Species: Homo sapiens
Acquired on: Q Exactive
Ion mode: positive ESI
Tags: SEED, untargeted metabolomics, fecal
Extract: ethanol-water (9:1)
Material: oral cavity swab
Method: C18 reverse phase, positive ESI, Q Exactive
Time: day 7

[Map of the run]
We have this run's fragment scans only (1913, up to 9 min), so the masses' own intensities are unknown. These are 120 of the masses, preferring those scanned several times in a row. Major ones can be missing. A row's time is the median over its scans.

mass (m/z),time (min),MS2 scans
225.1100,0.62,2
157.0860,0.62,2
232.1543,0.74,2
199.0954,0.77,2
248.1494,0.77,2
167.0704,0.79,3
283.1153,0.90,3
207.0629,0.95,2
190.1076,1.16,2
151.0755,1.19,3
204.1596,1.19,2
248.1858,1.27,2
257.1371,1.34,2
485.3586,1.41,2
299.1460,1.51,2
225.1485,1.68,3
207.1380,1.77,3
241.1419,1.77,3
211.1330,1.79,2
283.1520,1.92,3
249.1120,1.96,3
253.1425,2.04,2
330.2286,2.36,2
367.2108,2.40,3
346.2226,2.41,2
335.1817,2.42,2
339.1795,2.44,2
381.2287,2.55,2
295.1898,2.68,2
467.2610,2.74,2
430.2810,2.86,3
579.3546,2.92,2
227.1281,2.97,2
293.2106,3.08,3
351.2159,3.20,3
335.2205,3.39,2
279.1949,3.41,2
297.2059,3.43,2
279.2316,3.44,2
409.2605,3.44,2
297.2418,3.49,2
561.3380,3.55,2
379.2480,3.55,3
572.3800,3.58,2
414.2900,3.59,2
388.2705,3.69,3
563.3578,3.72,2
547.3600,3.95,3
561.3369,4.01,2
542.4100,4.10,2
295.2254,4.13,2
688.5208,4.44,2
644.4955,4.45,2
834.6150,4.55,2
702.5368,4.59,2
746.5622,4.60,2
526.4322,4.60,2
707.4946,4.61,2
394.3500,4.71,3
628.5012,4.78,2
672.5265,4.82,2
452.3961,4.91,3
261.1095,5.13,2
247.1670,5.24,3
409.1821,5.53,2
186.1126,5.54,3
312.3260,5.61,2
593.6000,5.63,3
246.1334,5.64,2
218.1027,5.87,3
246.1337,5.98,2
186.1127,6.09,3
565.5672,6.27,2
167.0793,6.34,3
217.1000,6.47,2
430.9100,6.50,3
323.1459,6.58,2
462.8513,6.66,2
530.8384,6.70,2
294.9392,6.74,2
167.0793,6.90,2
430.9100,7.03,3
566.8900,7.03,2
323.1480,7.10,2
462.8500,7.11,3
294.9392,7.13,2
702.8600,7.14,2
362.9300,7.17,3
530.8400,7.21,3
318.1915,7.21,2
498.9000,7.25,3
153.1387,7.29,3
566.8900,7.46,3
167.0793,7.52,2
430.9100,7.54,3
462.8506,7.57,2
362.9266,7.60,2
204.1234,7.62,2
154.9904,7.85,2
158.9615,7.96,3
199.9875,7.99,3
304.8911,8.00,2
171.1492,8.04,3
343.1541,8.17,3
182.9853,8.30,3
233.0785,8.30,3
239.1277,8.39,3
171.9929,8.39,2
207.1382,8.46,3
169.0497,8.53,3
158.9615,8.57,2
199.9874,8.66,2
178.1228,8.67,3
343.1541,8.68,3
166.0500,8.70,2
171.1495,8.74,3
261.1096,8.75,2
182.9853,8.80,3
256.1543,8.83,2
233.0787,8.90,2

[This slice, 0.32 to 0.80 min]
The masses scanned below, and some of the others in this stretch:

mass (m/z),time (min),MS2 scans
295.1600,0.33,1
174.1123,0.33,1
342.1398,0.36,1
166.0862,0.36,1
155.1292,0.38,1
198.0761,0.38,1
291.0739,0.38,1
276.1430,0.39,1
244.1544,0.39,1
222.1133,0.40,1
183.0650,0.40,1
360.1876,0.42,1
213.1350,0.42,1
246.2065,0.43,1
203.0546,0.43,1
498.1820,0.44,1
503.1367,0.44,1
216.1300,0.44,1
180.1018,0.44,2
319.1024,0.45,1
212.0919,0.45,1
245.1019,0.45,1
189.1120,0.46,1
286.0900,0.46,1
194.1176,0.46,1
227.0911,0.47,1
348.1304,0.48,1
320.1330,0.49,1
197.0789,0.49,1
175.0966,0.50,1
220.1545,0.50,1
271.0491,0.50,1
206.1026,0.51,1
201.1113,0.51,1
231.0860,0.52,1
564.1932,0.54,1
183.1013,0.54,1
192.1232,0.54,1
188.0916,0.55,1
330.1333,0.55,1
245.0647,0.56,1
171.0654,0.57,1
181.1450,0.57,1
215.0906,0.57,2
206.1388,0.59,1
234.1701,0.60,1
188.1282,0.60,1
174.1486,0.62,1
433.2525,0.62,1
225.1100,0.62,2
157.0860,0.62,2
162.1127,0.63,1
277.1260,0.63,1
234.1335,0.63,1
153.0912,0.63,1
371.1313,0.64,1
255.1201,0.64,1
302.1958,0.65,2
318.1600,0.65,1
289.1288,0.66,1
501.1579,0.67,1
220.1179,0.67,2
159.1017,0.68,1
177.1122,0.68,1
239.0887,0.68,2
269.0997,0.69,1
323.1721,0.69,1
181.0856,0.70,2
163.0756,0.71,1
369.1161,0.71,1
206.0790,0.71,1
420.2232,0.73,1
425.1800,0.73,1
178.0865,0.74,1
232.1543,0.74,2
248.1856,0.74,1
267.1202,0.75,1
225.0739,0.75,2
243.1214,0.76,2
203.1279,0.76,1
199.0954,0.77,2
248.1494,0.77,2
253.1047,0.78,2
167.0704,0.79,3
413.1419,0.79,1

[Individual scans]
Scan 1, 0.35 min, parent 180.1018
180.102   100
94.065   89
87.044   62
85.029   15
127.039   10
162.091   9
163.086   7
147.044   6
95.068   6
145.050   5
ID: Ion formula C10H14NO2+; adduct and structure open.
Peak assignments:
180.102 precursor
162.091 C10H12NO+ (H2O lost)
94.065 C6H8N+ (C4H6O2 lost)
87.044 C4H7O2+ (C6H7N lost)
85.029 C4H5O2+ (C6H9N lost)

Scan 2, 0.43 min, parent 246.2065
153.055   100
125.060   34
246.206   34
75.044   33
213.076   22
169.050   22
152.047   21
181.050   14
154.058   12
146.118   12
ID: Ion formula probably C13H28NO3+. Much of the strong signal is not assigned to this ion.

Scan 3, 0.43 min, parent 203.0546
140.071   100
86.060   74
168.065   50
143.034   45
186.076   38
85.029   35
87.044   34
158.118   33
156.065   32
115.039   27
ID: Ion formula C8H11O6+; adduct and structure open. A better scan would help confirm this. Much of the strong signal is not assigned to this ion.

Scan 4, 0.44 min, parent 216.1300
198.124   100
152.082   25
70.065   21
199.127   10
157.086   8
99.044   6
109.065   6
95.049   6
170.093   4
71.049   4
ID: Formula: undetermined. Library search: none.

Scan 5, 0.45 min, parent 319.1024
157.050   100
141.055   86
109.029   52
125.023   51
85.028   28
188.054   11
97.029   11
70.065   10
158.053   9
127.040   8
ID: Mass differences fit C6H10O5 to 157.050. By mass alone: 141.055 C7H9O3+, 127.040 C6H7O3+, 125.023 C6H5O3+, 109.029 C6H5O2+, 97.029 C5H5O2+, 85.028 C4H5O2+, 70.065 C4H8N+. Formula: undetermined. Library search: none.

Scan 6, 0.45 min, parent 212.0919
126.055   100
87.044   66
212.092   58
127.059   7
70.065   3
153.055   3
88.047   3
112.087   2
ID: Ion formula C10H14NO4+; adduct and structure open. Class: Pyridines and derivatives.
Peak assignments:
212.092 precursor
126.055 C6H8NO2+ (C4H6O2 lost)
87.044 C4H7O2+
Chance of each structure for C10H13NO4 [M+H]+:
0.27 4-(3-hydroxy-2-methyl-4-oxo-1-pyridinyl)butanoic acid, Cc1c(O)c(=O)ccn1CCCC(=O)O
0.73 not listed

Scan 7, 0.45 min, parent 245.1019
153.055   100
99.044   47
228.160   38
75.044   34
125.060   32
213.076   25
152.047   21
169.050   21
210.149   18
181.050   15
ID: Mass differences fit CH4O to 213.076, C6H10O4 to 99.044. By mass alone: 153.055 C8H9O3+, 125.060 C7H9O2+, 99.044 C5H7O2+, 75.044 C3H7O2+. Formula: undetermined. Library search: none.

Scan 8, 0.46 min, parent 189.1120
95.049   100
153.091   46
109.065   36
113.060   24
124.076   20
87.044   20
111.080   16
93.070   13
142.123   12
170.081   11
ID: Likely formula C9H16O4 ([M+H]+, ion C9H17O4+).
Peak assignments:
153.091 C9H13O2+ (2 H2O lost)
113.060 C6H9O2+ (C3H8O2 lost)
111.080 C7H11O+ (C2H6O3 lost)
109.065 C7H9O+
95.049 C6H7O+
93.070 C7H9+
87.044 C4H7O2+

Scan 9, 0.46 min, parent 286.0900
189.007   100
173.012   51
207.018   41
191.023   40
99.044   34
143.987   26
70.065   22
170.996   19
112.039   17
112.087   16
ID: Ion formula probably C10H17NNaO7+. This ion alone may not settle the call. Much of the strong signal is not assigned to this ion.

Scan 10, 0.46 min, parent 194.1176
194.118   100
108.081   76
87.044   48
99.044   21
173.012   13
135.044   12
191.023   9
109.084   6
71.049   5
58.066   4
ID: Ion formula C11H16NO2+; adduct and structure open.
Peak assignments:
194.118 precursor
135.044 C8H7O2+ (C3H9N lost)
108.081 C7H10N+ (C4H6O2 lost)
99.044 C5H7O2+ (C6H9N lost)
87.044 C4H7O2+
71.049 C4H7O+
58.066 C3H8N+

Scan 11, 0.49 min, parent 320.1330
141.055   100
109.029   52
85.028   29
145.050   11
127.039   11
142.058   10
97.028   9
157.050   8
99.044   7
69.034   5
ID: Likely formula C13H18O8 ([M+NH4]+, ion C13H22NO8+). Class: Organooxygen compounds.
Peak assignments:
157.050 C7H9O4+
145.050 C6H9O4+
141.055 C7H9O3+
127.039 C6H7O3+
109.029 C6H5O2+
99.044 C5H7O2+
97.028 C5H5O2+
85.028 C4H5O2+
69.034 C4H5O+
Chance of each structure for C13H18O8 [M+NH4]+:
0.26 Methoxybenzenediol + O-Hex, COc1cc(O)ccc1OC1OC(CO)C(O)C(O)C1O
0.13 COc1cc(O)cc(OC2OC(CO)C(O)C(O)C2O)c1
0.12 Tachioside, COc1cc(OC2OC(CO)C(O)C(O)C2O)ccc1O
0.07 COc1ccc(O)c(OC2OC(CO)C(O)C(O)C2O)c1
0.06 COc1c(O)cccc1OC1OC(CO)C(O)C(O)C1O
0.36 not listed

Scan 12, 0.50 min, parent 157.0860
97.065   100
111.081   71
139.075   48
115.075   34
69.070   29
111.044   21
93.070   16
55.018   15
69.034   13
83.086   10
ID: Ion formula C8H13O3+; adduct and structure open.
Peak assignments:
139.075 C8H11O2+ (H2O lost)
115.075 C6H11O2+ (C2H2O lost)
111.081 C7H11O+ (CH2O2 lost)
111.044 C6H7O2+ (C2H6O lost)
97.065 C6H9O+ (C2H4O2 lost)
93.070 C7H9+ (CH2O2 + H2O lost)
83.086 C6H11+ (C2H2O3 lost)
69.070 C5H9+ (C3H4O3 lost)
69.034 C4H5O+ (C4H8O2 lost)
55.018 C3H3O+

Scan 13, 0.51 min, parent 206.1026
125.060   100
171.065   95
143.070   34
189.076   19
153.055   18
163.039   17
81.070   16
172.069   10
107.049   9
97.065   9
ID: Likely formula C8H12O5 ([M+NH4]+, ion C8H16NO5+).
Peak assignments:
189.076 C8H13O5+ (NH3 lost)
171.065 C8H11O4+ (H2O + NH3 lost)
153.055 C8H9O3+ (2 H2O + NH3 lost)
143.070 C7H11O3+ (CH5NO2 lost)
125.060 C7H9O2+
107.049 C7H7O+
97.065 C6H9O+
81.070 C6H9+

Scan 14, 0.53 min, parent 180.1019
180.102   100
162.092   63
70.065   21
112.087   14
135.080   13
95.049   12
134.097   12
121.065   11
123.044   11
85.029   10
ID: Ion formula C10H14NO2+; adduct and structure open.
Peak assignments:
180.102 precursor
162.092 C10H12NO+ (H2O lost)
134.097 C9H12N+ (CH2O2 lost)
123.044 C7H7O2+ (C3H7N lost)
121.065 C8H9O+ (C2H5NO lost)
95.049 C6H7O+ (C4H7NO lost)
85.029 C4H5O2+ (C6H9N lost)
70.065 C4H8N+

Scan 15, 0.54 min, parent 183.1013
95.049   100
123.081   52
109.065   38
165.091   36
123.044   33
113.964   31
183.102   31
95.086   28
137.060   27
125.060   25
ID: Ion formula C10H15O3+; adduct and structure open.
Peak assignments:
183.102 precursor
165.091 C10H13O2+ (H2O lost)
137.060 C8H9O2+ (C2H6O lost)
125.060 C7H9O2+ (C3H6O lost)
123.044 C7H7O2+ (C3H8O lost)
109.065 C7H9O+ (C3H6O2 lost)
95.086 C7H11+ (C3H4O3 lost)
95.049 C6H7O+ (C4H8O2 lost)

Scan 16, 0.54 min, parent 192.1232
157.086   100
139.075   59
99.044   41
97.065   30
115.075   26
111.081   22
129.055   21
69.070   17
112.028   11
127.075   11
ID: Ion formula C8H18NO4+; adduct and structure open.
Peak assignments:
157.086 C8H13O3+ (H2O + NH3 lost)
139.075 C8H11O2+ (2 H2O + NH3 lost)
129.055 C6H9O3+
127.075 C7H11O2+
115.075 C6H11O2+ (C2H7NO2 lost)
111.081 C7H11O+
99.044 C5H7O2+
97.065 C6H9O+
69.070 C5H9+

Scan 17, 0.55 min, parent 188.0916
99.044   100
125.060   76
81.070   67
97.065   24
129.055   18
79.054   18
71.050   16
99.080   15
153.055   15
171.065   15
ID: [M+H]+ of C8H13NO4; best candidate, uncertain: 2-(4-oxopentanoylamino)propanoic acid, CC(=O)CCC(=O)NC(C)C(=O)O.
Peak assignments:
171.065 C8H11O4+ (NH3 lost)
153.055 C8H9O3+ (H2O + NH3 lost)
129.055 C6H9O3+ (C2H5NO lost)
125.060 C7H9O2+ (CH5NO2 lost)
99.080 C6H11O+ (C2H3NO3 lost)
99.044 C5H7O2+ (C3H7NO2 lost)
97.065 C6H9O+ (C2H5NO3 lost)
81.070 C6H9+
79.054 C6H7+
71.050 C4H7O+
Chance of each structure for C8H13NO4 [M+H]+:
0.58 2-(4-oxopentanoylamino)propanoic acid, CC(=O)CCC(=O)NC(C)C(=O)O
0.42 not listed

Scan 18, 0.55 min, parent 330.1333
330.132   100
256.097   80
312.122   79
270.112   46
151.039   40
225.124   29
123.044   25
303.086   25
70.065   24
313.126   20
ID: Ion formula C18H20NO5+; adduct and structure open.
Peak assignments:
330.132 precursor
312.122 C18H18NO4+ (H2O lost)
270.112 C16H16NO3+ (C2H4O2 lost)
256.097 C15H14NO3+ (C3H6O2 lost)
151.039 C8H7O3+
123.044 C7H7O2+
70.065 C4H8N+

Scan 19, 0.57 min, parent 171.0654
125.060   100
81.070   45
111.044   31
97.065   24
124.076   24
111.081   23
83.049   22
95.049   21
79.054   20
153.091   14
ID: Appears at about the same time as scan 17, and together they fit one molecule, C8H13NO4, as [M+H]+ there and [M+H-NH3]+ here. So this ion is probably C8H11O4+.
Peak assignments:
125.060 C7H9O2+ (CH2O2 lost)
111.044 C6H7O2+ (C2H4O2 lost)
97.065 C6H9O+ (C2H2O3 lost)
95.049 C6H7O+ (C2H4O3 lost)
83.049 C5H7O+ (C3H4O3 lost)
81.070 C6H9+ (C2H2O4 lost)
79.054 C6H7+ (C2H4O4 lost)

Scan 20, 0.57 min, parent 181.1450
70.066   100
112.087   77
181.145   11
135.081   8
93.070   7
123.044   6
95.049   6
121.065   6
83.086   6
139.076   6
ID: Ion formula C9H17N4+; adduct and structure open. This ion alone may not settle the call.
Peak assignments:
181.145 precursor
112.087 C5H10N3+ (C4H7N lost)
93.070 C7H9+ (C2H8N4 lost)
83.086 C6H11+ (C3H6N4 lost)
70.066 C4H8N+

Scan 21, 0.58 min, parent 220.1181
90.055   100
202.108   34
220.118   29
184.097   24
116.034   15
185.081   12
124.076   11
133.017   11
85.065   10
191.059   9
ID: Ion formula C9H18NO5+; adduct and structure open.
Peak assignments:
220.118 precursor
202.108 C9H16NO4+ (H2O lost)
185.081 C9H13O4+ (H2O + NH3 lost)
184.097 C9H14NO3+ (2 H2O lost)
124.076 C7H10NO+
116.034 C4H6NO3+
90.055 C3H8NO2+
85.065 C5H9O+

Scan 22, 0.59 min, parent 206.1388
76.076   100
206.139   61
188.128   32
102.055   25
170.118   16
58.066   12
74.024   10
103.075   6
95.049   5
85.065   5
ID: Level 2: Dexpanthenol | C9H19NO4 | [M+H]+ | C(O)CCNC(=O)C(O)C(C)(C)CO. Compound class: Lipids and lipid-like molecules / Fatty Acyls.
Peak assignments:
206.139 precursor
188.128 C9H18NO3+ (H2O lost)
170.118 C9H16NO2+ (2 H2O lost)
103.075 C5H11O2+ (*C(O)C(C)(C)CO)
102.055 C4H8NO2+ (*C(=O)NCCCO)
95.049 C6H7O+
85.065 C5H9O+
76.076 C3H10NO+
74.024 C2H4NO2+
58.066 C3H8N+

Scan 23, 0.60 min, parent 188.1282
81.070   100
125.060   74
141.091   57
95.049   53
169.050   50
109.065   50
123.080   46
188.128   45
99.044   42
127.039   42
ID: Likely formula C9H14O3 ([M+NH4]+, ion C9H18NO3+).
Peak assignments:
188.128 precursor
141.091 C8H13O2+ (CH5NO lost)
125.060 C7H9O2+
109.065 C7H9O+
99.044 C5H7O2+ (C4H11NO lost)
95.049 C6H7O+
81.070 C6H9+

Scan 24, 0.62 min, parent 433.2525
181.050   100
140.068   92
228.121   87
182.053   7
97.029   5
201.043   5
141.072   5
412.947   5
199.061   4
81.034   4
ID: Appears at about the same time as scan 22, and together they fit one molecule, C9H19NO4, as [M+H]+ there and [2M+Na]+ here. Likely Dexpanthenol, CC(C)(CO)C(O)C(=O)NCCCO (C9H19NO4, [2M+Na]+). Class: Fatty Acyls. This ion alone may not settle the call.
Peak assignments:
228.121 C9H19NNaO4+
199.061 C9H11O5+
181.050 C9H9O4+
140.068 C5H11NNaO2+
97.029 C5H5O2+

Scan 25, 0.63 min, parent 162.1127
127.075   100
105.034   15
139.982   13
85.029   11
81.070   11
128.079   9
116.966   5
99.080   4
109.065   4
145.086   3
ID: Likely formula C7H12O3 ([M+NH4]+, ion C7H16NO3+).
Peak assignments:
127.075 C7H11O2+ (H2O + NH3 lost)
109.065 C7H9O+ (2 H2O + NH3 lost)
99.080 C6H11O+ (CH5NO2 lost)
85.029 C4H5O2+
81.070 C6H9+

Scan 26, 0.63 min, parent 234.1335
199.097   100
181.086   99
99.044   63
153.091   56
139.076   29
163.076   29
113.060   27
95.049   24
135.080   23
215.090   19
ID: Likely formula C10H16O5 ([M+NH4]+, ion C10H20NO5+).
Peak assignments:
199.097 C10H15O4+ (H2O + NH3 lost)
181.086 C10H13O3+ (2 H2O + NH3 lost)
163.076 C10H11O2+
153.091 C9H13O2+
139.076 C8H11O2+
113.060 C6H9O2+
99.044 C5H7O2+
95.049 C6H7O+

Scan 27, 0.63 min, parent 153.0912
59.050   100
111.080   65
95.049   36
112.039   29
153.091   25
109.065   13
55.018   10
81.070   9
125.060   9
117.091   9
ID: Appears at about the same time as scan 23, and the two masses fit one molecule, C9H14O3, as [M+NH4]+ there and [M+H-H2O]+ here. That would make the ion C9H13O2+.
Peak assignments:
153.091 precursor
125.060 C7H9O2+ (C2H4 lost)
111.080 C7H11O+ (C2H2O lost)
109.065 C7H9O+ (C2H4O lost)
95.049 C6H7O+ (C3H6O lost)
81.070 C6H9+ (C3H4O2 lost)
59.050 C3H7O+ (C6H6O lost)
55.018 C3H3O+ (C6H10O lost)

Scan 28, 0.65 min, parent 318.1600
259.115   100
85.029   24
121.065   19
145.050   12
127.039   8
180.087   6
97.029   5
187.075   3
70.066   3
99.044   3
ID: By mass alone: 121.065 C8H9O+, 97.029 C5H5O2+, 85.029 C4H5O2+. Formula: undetermined. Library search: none.

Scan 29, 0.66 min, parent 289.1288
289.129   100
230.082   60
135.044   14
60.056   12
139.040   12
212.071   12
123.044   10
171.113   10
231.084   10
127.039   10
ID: Likely formula C14H16N4O3 ([M+H]+, ion C14H17N4O3+). A better scan would help confirm this.
Peak assignments:
289.129 precursor
230.082 C13H12NO3+ (CH5N3 lost)
212.071 C13H10NO2+ (CH7N3O lost)
139.040 C7H7O3+
135.044 C8H7O2+
127.039 C6H7O3+
123.044 C7H7O2+
Chance of each structure for C14H16N4O3 [M+H]+:
0.25 Piromidic acid, CCn1cc(C(=O)O)c(=O)c2cnc(N3CCCC3)nc21
0.75 not listed

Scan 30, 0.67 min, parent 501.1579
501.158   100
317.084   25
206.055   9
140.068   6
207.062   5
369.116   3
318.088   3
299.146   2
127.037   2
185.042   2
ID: Tentatively COc1cc(OC)c(OC2OC(COC3OCC(O)(CO)C3O)C(O)C(O)C2O)c(OC)c1 or a related isomer (C20H30O13, [M+Na]+). Class: Organooxygen compounds.
Peak assignments:
501.158 precursor
369.116 C15H22NaO9+
317.084 C11H18NaO9+
299.146 C13H24NaO6+
207.062 C9H12NaO4+
206.055 C9H11NaO4+•
185.042 C6H10NaO5+
127.037 C4H8NaO3+

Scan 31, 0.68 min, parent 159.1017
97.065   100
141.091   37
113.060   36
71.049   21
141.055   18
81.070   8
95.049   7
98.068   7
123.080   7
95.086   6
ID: Likely formula C8H14O3 ([M+H]+, ion C8H15O3+).
Peak assignments:
141.091 C8H13O2+ (H2O lost)
113.060 C6H9O2+ (C2H6O lost)
97.065 C6H9O+ (C2H6O2 lost)
95.086 C7H11+ (CH2O2 + H2O lost)
95.049 C6H7O+
81.070 C6H9+ (C2H6O3 lost)
71.049 C4H7O+ (C4H8O2 lost)
Chance of each structure for C8H14O3 [M+H]+:
0.10 7-keto-n-caprylic acid, CC(=O)CCCCCC(=O)O
0.06 3-(oxan-3-yl)propanoic acid, O=C(O)CCC1CCCOC1
0.04 2-(2,5-dimethyloxolan-3-yl)acetic acid, CC1CC(CC(=O)O)C(C)O1
0.80 not listed

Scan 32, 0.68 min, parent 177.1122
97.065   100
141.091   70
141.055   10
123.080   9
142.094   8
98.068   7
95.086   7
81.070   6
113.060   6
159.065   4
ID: Likely formula C8H16O4 ([M+H]+, ion C8H17O4+).
Peak assignments:
141.091 C8H13O2+ (2 H2O lost)
113.060 C6H9O2+
97.065 C6H9O+
95.086 C7H11+
81.070 C6H9+
Chance of each structure for C8H16O4 [M+H]+:
0.08 CC(O)C1(O)CCC(O)OC1C (in silico)
0.04 2,3-Dihydropyrenophorolic acid, CC(O)CCC(O)CCC(=O)O
0.88 not listed

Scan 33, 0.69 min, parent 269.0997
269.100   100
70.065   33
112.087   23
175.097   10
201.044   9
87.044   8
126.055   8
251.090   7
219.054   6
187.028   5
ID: Mass differences fit H2O to 251.090. By mass alone: 112.087 C5H10N3+, 87.044 C4H7O2+, 70.065 C4H8N+. Ranked ion formulas (unconfirmed): C9H13N6O4+, score 0.14. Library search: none.

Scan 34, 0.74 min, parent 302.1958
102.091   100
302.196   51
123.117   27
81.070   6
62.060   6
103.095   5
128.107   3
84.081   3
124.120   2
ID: [M+H]+ of C15H27NO5; best candidate, uncertain: CC1(C)CC(OC(=O)CCC(=O)O)CC(C)(C)N1CCO.
Peak assignments:
302.196 precursor
123.117 C9H15+
102.091 C5H12NO+
81.070 C6H9+
62.060 C2H8NO+
Chance of each structure for C15H27NO5 [M+H]+:
0.66 CC1(C)CC(OC(=O)CCC(=O)O)CC(C)(C)N1CCO
0.05 CC1(C)CC(O)CC(C)(C)N1CCOC(=O)CCC(=O)O
0.04 CCON1C(C)(C)CC(OC(=O)CCC(=O)O)CC1(C)C
0.03 CC(O)N1C(C)(C)CC(OC(=O)CCC(=O)O)CC1(C)C
0.22 not listed

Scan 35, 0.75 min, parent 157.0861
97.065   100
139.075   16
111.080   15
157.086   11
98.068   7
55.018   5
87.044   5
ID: Ion formula C8H13O3+; adduct and structure open.
Peak assignments:
157.086 precursor
139.075 C8H11O2+ (H2O lost)
111.080 C7H11O+ (CH2O2 lost)
97.065 C6H9O+ (C2H4O2 lost)
87.044 C4H7O2+ (C4H6O lost)
55.018 C3H3O+

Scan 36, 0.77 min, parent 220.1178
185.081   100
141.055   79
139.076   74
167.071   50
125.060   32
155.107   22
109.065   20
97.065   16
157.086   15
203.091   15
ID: Likely formula C9H14O5 ([M+NH4]+, ion C9H18NO5+).
Peak assignments:
203.091 C9H15O5+ (NH3 lost)
185.081 C9H13O4+ (H2O + NH3 lost)
167.071 C9H11O3+ (2 H2O + NH3 lost)
157.086 C8H13O3+ (CH5NO2 lost)
141.055 C7H9O3+
139.076 C8H11O2+
125.060 C7H9O2+
109.065 C7H9O+
97.065 C6H9O+

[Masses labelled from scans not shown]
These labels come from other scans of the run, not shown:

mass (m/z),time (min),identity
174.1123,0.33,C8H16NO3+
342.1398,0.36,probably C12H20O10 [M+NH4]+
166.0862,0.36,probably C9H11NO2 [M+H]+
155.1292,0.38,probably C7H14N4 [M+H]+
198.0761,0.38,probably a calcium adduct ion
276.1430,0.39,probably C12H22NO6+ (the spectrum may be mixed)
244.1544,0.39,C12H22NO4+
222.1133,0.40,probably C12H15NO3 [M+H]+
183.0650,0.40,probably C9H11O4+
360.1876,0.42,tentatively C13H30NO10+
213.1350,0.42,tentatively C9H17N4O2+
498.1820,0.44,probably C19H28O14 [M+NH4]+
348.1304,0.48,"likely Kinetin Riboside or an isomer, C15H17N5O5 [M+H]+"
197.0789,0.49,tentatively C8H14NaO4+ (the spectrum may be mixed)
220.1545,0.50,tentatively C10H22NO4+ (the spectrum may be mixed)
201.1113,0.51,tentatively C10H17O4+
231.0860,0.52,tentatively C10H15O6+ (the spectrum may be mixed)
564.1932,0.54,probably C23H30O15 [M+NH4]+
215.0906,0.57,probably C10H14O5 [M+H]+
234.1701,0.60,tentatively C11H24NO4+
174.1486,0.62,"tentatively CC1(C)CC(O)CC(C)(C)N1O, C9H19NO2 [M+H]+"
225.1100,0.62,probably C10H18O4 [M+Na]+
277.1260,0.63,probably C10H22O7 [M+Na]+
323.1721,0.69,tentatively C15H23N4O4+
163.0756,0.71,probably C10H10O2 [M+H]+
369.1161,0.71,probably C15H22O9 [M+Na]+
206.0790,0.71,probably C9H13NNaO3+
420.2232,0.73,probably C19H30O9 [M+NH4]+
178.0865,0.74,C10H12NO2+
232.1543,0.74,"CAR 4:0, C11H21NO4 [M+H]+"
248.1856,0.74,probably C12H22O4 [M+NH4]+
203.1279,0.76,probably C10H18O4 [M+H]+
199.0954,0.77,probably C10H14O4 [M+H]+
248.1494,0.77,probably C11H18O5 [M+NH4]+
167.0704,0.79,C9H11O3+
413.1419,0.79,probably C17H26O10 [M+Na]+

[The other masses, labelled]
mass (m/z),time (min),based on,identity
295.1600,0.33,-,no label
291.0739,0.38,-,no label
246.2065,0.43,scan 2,tentatively C13H28NO3+ (the spectrum may be mixed)
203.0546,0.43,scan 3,probably C8H11O6+ (the spectrum may be mixed)
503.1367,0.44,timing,probably [M+Na]+ of the molecule that gives 498.1820 (C19H28O14)
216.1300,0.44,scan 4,no label
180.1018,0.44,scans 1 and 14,C10H14NO2+
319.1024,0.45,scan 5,no label
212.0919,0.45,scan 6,C10H14NO4+
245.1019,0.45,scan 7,no label
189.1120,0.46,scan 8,probably C9H16O4 [M+H]+
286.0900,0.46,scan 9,tentatively C10H17NNaO7+ (the spectrum may be mixed)
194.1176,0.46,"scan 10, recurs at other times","C11H16NO2+ (perhaps background, or a peak's tail)"
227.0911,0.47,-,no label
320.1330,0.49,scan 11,probably C13H18O8 [M+NH4]+
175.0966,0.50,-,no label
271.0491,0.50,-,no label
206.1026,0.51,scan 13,probably C8H12O5 [M+NH4]+
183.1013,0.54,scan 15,C10H15O3+
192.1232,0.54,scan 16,C8H18NO4+
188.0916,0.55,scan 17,"tentatively 2-(4-oxopentanoylamino)propanoic acid, C8H13NO4 [M+H]+"
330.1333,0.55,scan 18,C18H20NO5+
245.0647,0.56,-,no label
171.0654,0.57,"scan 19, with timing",probably [M+H-NH3]+ of the molecule that gives 188.0916 (tentatively 2-(4-oxopentanoylamino)propanoic acid)
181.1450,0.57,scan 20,probably C9H17N4+
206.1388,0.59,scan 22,"putatively Dexpanthenol, C9H19NO4 [M+H]+"
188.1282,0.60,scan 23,probably C9H14O3 [M+NH4]+
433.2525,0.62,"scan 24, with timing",probably [2M+Na]+ of the molecule that gives 206.1388 (putatively Dexpanthenol)
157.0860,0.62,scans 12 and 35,C8H13O3+
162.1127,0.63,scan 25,probably C7H12O3 [M+NH4]+
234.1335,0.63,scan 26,probably C10H16O5 [M+NH4]+
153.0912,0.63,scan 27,C9H13O2+
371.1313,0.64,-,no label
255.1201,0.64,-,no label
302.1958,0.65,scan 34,"tentatively CC1(C)CC(OC(=O)CCC(=O)O)CC(C)(C)N1CCO, C15H27NO5 [M+H]+, usually a lab contaminant"
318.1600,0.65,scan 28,no label
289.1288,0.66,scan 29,probably C14H16N4O3 [M+H]+
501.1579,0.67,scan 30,"tentatively COc1cc(OC)c(OC2OC(COC3OCC(O)(CO)C3O)C(O)C(O)C2O)c(OC)c1 or an isomer, C20H30O13 [M+Na]+"
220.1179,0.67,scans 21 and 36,probably C9H14O5 [M+NH4]+
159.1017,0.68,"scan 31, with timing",probably [M+H-H2O]+ of the molecule that gives 177.1122 (C8H16O4)
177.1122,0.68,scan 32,probably C8H16O4 [M+H]+
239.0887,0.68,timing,probably [M+Na]+ of the molecule that gives 234.1335 (C10H16O5)
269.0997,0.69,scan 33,no label
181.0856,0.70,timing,probably [M+H-2H2O]+ of the molecule that gives 234.1335 (C10H16O5)
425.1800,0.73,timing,probably [M+Na]+ of the molecule that gives 420.2232 (C19H30O9)
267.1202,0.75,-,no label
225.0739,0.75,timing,probably [M+Na]+ of the molecule that gives 220.1179 (C9H14O5)
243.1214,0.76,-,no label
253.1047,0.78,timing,probably [M+Na]+ of the molecule that gives 248.1494 (C11H18O5)

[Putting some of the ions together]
- At 0.44 min, 2 masses probably come from one molecule, C19H28O14: 498.1820 [M+NH4]+ and 503.1367 [M+Na]+.
- At 0.55 min, 2 masses probably come from one molecule, tentatively 2-(4-oxopentanoylamino)propanoic acid (C8H13NO4): 188.0916 [M+H]+ and 171.0654 [M+H-NH3]+.
- At 0.59 min, 2 masses probably come from one molecule, putatively Dexpanthenol (C9H19NO4): 206.1388 [M+H]+ and 433.2525 [2M+Na]+.
- At 0.63 min, 3 masses probably come from one molecule, C10H16O5: 234.1335 [M+NH4]+, 239.0887 [M+Na]+ and 181.0856 [M+H-2H2O]+.
- At 0.67 min, 2 masses probably come from one molecule, C9H14O5: 220.1179 [M+NH4]+ and 225.0739 [M+Na]+.
- At 0.68 min, 2 masses probably come from one molecule, C8H16O4: 177.1122 [M+H]+ and 159.1017 [M+H-H2O]+.
- At 0.73 min, 2 masses probably come from one molecule, C19H30O9: 420.2232 [M+NH4]+ and 425.1800 [M+Na]+.
- At 0.77 min, 2 masses probably come from one molecule, C11H18O5: 248.1494 [M+NH4]+ and 253.1047 [M+Na]+.